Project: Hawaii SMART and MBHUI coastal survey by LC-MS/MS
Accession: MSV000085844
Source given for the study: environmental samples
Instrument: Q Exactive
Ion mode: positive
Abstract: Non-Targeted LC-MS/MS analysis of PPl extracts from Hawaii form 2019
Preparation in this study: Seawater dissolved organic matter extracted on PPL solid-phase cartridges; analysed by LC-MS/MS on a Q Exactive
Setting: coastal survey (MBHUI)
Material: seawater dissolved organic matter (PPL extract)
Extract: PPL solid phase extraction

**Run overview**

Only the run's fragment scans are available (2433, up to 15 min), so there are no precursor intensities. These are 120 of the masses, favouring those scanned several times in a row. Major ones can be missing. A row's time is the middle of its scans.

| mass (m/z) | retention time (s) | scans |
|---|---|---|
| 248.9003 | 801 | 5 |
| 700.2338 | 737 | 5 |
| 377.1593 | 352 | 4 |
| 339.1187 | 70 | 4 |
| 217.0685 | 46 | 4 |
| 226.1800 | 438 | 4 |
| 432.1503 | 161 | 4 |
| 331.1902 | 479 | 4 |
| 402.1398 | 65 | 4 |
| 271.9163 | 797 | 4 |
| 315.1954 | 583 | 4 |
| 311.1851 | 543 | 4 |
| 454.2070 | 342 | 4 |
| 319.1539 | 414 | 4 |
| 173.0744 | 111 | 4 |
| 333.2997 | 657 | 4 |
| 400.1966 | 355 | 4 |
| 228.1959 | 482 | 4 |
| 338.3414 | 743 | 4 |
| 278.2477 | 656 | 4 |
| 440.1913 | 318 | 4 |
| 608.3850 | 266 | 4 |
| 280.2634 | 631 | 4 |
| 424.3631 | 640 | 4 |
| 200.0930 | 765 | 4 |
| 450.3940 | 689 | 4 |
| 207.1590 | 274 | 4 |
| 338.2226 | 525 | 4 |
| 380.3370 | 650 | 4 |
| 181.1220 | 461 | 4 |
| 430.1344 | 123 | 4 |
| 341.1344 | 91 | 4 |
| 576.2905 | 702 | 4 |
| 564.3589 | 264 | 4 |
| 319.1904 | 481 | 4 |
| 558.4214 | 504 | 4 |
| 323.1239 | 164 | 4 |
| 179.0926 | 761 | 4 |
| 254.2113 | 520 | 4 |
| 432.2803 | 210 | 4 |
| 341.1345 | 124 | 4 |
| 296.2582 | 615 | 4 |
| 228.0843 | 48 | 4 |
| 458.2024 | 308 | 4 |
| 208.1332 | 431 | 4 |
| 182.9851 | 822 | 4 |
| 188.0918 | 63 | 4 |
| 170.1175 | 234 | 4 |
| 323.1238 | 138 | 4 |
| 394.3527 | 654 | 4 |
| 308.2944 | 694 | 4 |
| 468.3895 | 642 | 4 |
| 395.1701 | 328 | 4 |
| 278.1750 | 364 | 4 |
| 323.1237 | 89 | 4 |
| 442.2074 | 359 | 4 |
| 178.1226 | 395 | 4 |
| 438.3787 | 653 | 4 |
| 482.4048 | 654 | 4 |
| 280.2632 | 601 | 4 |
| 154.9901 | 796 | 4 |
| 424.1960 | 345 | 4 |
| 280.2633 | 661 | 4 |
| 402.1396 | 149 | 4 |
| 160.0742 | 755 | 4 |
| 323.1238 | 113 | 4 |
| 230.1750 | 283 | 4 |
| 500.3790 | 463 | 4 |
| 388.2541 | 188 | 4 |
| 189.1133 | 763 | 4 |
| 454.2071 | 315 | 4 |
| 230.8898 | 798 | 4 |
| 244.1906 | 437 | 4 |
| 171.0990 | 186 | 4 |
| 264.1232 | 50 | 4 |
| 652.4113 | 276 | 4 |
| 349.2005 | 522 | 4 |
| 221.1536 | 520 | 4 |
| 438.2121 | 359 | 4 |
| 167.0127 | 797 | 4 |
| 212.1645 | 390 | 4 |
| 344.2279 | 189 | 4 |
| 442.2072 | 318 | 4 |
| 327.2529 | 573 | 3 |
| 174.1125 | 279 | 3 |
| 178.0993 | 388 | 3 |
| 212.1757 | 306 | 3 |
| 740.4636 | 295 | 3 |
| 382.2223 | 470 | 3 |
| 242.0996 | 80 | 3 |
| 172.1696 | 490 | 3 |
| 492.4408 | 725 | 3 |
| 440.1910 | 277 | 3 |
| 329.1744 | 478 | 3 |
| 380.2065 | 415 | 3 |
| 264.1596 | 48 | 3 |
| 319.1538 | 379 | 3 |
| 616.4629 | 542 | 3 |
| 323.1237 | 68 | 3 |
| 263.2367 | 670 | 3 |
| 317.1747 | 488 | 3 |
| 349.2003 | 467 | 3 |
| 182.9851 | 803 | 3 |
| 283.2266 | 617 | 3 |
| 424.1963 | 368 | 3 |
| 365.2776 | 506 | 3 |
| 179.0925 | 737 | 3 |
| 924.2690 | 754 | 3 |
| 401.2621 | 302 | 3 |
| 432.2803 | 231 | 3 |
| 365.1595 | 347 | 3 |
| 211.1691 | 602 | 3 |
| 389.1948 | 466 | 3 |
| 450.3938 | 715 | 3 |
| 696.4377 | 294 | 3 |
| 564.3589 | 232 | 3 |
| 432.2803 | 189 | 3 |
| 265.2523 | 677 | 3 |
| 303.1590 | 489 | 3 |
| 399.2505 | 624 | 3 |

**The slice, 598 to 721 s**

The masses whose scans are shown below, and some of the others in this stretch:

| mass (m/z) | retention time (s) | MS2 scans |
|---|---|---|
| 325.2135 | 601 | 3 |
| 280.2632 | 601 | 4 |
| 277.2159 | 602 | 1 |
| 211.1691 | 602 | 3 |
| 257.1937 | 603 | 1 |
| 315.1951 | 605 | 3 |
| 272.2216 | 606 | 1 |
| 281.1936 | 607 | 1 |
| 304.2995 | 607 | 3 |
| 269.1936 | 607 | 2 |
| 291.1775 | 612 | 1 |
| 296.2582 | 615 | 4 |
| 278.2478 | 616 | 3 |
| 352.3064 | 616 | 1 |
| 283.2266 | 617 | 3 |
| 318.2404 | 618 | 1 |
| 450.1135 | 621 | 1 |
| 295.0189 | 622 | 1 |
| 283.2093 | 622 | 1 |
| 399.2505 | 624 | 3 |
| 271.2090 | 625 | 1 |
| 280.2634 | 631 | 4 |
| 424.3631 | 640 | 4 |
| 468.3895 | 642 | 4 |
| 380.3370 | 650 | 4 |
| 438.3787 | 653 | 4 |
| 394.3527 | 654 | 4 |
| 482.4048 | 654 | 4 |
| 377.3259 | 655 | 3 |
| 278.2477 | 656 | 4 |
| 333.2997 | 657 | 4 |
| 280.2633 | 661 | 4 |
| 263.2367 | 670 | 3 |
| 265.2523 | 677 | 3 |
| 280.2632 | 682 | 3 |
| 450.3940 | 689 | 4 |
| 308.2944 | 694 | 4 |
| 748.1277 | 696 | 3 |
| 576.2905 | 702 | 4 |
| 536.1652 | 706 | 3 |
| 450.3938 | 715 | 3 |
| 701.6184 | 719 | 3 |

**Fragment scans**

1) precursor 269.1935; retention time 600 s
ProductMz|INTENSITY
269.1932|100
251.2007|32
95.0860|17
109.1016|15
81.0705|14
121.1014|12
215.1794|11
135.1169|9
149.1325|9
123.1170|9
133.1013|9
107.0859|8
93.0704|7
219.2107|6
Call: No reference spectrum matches. Formula: undetermined. Low-mass fragments fit 149.1325 C11H17+, 135.1169 C10H15+, 123.1170 C9H15+, 121.1014 C9H13+, 109.1016 C8H13+, 107.0859 C8H11+, 95.0860 C7H11+, 93.0704 C7H9+, 81.0705 C6H9+.

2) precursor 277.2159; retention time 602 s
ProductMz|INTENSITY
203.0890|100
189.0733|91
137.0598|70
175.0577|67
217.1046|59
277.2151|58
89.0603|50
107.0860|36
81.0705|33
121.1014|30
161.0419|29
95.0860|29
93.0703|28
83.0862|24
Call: Ion formula C18H29O2+; adduct and structure open. Estimated probability 1.00.
Fragment ions: 277.2151 C18H29O2+ (precursor); 137.0598 C8H9O2+; 121.1014 C9H13+; 107.0860 C8H11+; 95.0860 C7H11+; 93.0703 C7H9+; 83.0862 C6H11+; 81.0705 C6H9+

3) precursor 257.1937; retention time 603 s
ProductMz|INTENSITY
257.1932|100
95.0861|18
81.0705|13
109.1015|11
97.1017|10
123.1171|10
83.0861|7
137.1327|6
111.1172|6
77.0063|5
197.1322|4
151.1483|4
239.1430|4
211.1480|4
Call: Ion C15H29OS+, likely [M+H]+ of C15H28OS; structure open. Estimated probability 0.86.
Fragment ions: 257.1932 C15H29OS+ (precursor); 151.1483 C11H19+; 137.1327 C10H17+; 123.1171 C9H15+; 111.1172 C8H15+; 109.1015 C8H13+; 97.1017 C7H13+; 95.0861 C7H11+; 83.0861 C6H11+; 81.0705 C6H9+; 77.0063 C2H5OS+

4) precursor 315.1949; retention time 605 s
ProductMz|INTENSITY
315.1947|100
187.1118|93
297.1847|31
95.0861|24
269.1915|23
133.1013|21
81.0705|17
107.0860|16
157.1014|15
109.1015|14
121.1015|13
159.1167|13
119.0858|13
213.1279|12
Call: [M+H]+ of C20H26O3; a weak lead is CC(C)c1ccc2c(c1)C(=O)CC1C(C)(C(=O)O)CCCC21C or something close to it. Estimated probability 0.57. Class: Prenol lipids.
Fragment ions: 315.1947 C20H27O3+ (precursor); 269.1915 C19H25O+; 213.1279 C15H17O+; 187.1118 C13H15O+; 159.1167 C12H15+; 157.1014 C12H13+; 133.1013 C10H13+; 121.1015 C9H13+; 119.0858 C9H11+; 109.1015 C8H13+; 107.0860 C8H11+; 95.0861 C7H11+; 81.0705 C6H9+
Ranked candidates for C20H26O3 [M+H]+: 0.46 CC(C)c1ccc2c(c1)C(=O)CC1C(C)(C(=O)O)CCCC21C; 0.08 CC(C)c1ccc2c(c1)C(=O)CC1C(C)(OC=O)CCCC21C; 0.06 12-Oxograndiflorenic acid, C=C1CC23CCC4C(C)(C(=O)O)CCCC4(C)C2=CC(=O)C1C3; 0.05 CC(C)c1ccc2c(c1)CC(=O)C1C(C)(C(=O)O)CCCC21C; 0.04 CC(C)c1ccc2c(c1)C(=O)CC1(C)C(C(=O)O)CCCC21C; 0.31 none of these

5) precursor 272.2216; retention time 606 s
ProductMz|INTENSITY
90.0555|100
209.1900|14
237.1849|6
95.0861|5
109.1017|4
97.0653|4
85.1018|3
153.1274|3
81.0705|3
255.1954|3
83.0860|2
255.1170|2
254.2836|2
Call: Likely 2-(dodecanoylamino)propanoic acid, CCCCCCCCCCCC(=O)NC(C)C(=O)O or a close isomer (C15H29NO3, [M+H]+). Estimated probability 0.80. Class: Carboxylic acids and derivatives.
Fragment ions: 237.1849 C15H25O2+; 209.1900 C14H25O+; 109.1017 C8H13+; 95.0861 C7H11+; 90.0555 C3H8NO2+
Ranked candidates for C15H29NO3 [M+H]+: 0.40 2-(dodecanoylamino)propanoic acid, CCCCCCCCCCCC(=O)NC(C)C(=O)O; 0.17 N-Dodecanoyl-N-methylglycine, CCCCCCCCCCCC(=O)N(C)CC(=O)O; 0.43 none of these

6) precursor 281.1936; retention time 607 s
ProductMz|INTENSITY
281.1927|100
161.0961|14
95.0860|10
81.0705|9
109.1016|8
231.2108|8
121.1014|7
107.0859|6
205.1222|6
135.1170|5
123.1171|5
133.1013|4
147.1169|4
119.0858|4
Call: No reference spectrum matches. Tentative formulas, best first: C17H29OS+ 0.12. Low-mass fragments fit 147.1169 C11H15+, 135.1170 C10H15+, 133.1013 C10H13+, 123.1171 C9H15+, 121.1014 C9H13+, 119.0858 C9H11+, 109.1016 C8H13+, 107.0859 C8H11+, 95.0860 C7H11+, 81.0705 C6H9+.

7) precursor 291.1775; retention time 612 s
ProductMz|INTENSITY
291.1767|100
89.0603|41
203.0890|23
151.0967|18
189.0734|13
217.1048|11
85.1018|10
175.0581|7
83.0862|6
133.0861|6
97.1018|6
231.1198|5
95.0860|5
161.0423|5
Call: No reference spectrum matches. Formula: undetermined. Low-mass fragments fit 151.0967 C6H15O4+, 97.1018 C7H13+, 95.0860 C7H11+, 89.0603 C4H9O2+, 85.1018 C6H13+, 83.0862 C6H11+.

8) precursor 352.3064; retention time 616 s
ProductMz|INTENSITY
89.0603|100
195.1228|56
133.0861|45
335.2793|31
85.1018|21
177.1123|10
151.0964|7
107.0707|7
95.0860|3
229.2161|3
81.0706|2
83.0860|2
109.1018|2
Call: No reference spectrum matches. Formula: undetermined. Low-mass fragments fit 133.0861 C6H13O3+, 107.0707 C4H11O3+, 89.0603 C4H9O2+, 85.1018 C6H13+.

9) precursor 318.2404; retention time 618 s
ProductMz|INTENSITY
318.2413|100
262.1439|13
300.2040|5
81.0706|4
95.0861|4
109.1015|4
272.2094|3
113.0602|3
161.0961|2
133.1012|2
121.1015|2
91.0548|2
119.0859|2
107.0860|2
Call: Ion formula C18H33NNaO2+; adduct and structure open. This ion alone may not settle the call. Estimated probability 0.98.
Fragment ions: 318.2413 C18H33NNaO2+ (precursor); 161.0961 C11H13O+; 133.1012 C10H13+; 121.1015 C9H13+; 119.0859 C9H11+; 113.0602 C6H9O2+; 109.1015 C8H13+; 107.0860 C8H11+; 95.0861 C7H11+; 91.0548 C7H7+; 81.0706 C6H9+

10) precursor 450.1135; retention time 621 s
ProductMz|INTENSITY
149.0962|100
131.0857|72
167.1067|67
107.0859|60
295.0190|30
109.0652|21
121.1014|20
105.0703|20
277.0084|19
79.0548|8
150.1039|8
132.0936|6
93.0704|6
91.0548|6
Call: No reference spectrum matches. Formula: undetermined. Low-mass fragments fit 149.0962 C10H13O+, 131.0857 C10H11+, 121.1014 C9H13+, 109.0652 C7H9O+, 107.0859 C8H11+, 105.0703 C8H9+, 93.0704 C7H9+, 91.0548 C7H7+, 79.0548 C6H7+.

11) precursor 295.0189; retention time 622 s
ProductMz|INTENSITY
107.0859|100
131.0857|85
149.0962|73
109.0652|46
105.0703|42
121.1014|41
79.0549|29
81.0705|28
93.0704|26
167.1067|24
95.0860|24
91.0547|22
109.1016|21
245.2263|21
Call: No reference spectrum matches. Formula: undetermined. Low-mass fragments fit 93.0704 C7H9+, 91.0547 C7H7+, 81.0705 C6H9+, 79.0549 C6H7+.

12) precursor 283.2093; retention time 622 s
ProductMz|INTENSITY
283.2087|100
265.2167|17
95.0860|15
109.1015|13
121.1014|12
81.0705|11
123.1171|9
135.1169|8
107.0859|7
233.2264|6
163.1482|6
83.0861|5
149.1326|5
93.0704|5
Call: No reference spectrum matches. Formula: undetermined. Low-mass fragments fit 163.1482 C12H19+, 149.1326 C11H17+, 135.1169 C10H15+, 123.1171 C9H15+, 121.1014 C9H13+, 109.1015 C8H13+, 107.0859 C8H11+, 95.0860 C7H11+, 93.0704 C7H9+, 83.0861 C6H11+, 81.0705 C6H9+.

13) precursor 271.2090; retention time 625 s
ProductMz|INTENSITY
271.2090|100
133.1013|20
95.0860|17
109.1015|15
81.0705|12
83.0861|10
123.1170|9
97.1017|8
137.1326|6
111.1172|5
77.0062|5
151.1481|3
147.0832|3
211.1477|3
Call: Ion C16H31OS+, likely [M+H]+ of C16H30OS; structure open. Estimated probability 0.83.
Fragment ions: 271.2090 C16H31OS+ (precursor); 151.1481 C11H19+; 137.1326 C10H17+; 133.1013 C10H13+; 123.1170 C9H15+; 111.1172 C8H15+; 109.1015 C8H13+; 97.1017 C7H13+; 95.0860 C7H11+; 83.0861 C6H11+; 81.0705 C6H9+; 77.0062 C2H5OS+

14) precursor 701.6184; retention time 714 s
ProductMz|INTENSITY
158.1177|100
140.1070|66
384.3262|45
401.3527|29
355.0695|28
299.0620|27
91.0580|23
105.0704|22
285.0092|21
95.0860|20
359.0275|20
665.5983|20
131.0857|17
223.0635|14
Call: Ion C44H81N2O4+, likely [M+H]+ of C44H80N2O4; structure open. Estimated probability 0.81. Class: Fatty Acyls.
Fragment ions: 665.5983 C44H77N2O2+; 401.3527 C26H45N2O+; 384.3262 C26H42NO+; 158.1177 C8H16NO2+; 140.1070 C8H14NO+; 131.0857 C10H11+; 105.0704 C8H9+; 95.0860 C7H11+

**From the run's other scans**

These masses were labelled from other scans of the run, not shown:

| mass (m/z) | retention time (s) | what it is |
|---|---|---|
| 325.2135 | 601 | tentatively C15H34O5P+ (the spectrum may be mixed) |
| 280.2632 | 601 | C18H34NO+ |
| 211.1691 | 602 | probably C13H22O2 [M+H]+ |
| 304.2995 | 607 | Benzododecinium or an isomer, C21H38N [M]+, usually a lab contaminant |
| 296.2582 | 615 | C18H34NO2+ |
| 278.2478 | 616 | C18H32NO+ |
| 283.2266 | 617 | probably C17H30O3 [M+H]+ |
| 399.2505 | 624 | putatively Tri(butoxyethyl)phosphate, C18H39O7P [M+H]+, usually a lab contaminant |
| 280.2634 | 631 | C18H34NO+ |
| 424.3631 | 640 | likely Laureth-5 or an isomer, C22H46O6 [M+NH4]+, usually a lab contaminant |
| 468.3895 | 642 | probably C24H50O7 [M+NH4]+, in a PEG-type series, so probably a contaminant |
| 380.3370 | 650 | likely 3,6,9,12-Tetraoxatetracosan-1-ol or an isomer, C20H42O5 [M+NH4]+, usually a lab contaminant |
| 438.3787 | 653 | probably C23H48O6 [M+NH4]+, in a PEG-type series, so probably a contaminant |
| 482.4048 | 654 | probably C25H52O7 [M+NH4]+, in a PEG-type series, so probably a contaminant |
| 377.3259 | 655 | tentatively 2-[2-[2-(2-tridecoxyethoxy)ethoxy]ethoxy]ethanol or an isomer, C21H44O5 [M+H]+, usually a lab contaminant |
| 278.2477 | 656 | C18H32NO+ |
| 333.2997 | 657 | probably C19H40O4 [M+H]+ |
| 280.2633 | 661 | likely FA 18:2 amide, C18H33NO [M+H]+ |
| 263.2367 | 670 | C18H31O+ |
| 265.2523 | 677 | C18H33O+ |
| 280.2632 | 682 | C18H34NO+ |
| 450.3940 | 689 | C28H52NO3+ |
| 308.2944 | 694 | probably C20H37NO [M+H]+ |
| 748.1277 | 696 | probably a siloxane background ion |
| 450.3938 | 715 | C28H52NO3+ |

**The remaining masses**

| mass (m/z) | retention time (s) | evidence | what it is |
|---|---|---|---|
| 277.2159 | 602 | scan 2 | C18H29O2+ |
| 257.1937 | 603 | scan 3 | probably C15H28OS [M+H]+ |
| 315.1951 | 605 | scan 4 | tentatively CC(C)c1ccc2c(c1)C(=O)CC1C(C)(C(=O)O)CCCC21C or an isomer, C20H26O3 [M+H]+ |
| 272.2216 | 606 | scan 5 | likely 2-(dodecanoylamino)propanoic acid or an isomer, C15H29NO3 [M+H]+ |
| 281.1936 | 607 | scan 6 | not assigned |
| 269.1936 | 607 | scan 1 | not assigned |
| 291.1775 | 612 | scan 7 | not assigned |
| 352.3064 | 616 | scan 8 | not assigned |
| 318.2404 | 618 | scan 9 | probably C18H33NNaO2+ |
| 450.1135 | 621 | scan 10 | not assigned |
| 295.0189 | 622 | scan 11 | not assigned |
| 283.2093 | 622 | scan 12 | not assigned |
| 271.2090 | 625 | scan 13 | probably C16H30OS [M+H]+ |
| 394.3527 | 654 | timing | probably [M+NH4]+ of the molecule that gives 377.3259 (C21H44O5), usually a lab contaminant |
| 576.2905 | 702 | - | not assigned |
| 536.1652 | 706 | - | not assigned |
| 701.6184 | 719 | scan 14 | probably C44H80N2O4 [M+H]+ |

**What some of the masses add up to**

- At 655 s, 2 masses probably come from one molecule, tentatively 2-[2-[2-(2-tridecoxyethoxy)ethoxy]ethoxy]ethanol or an isomer (C21H44O5), usually a lab contaminant: 377.3259 [M+H]+ and 394.3527 [M+NH4]+.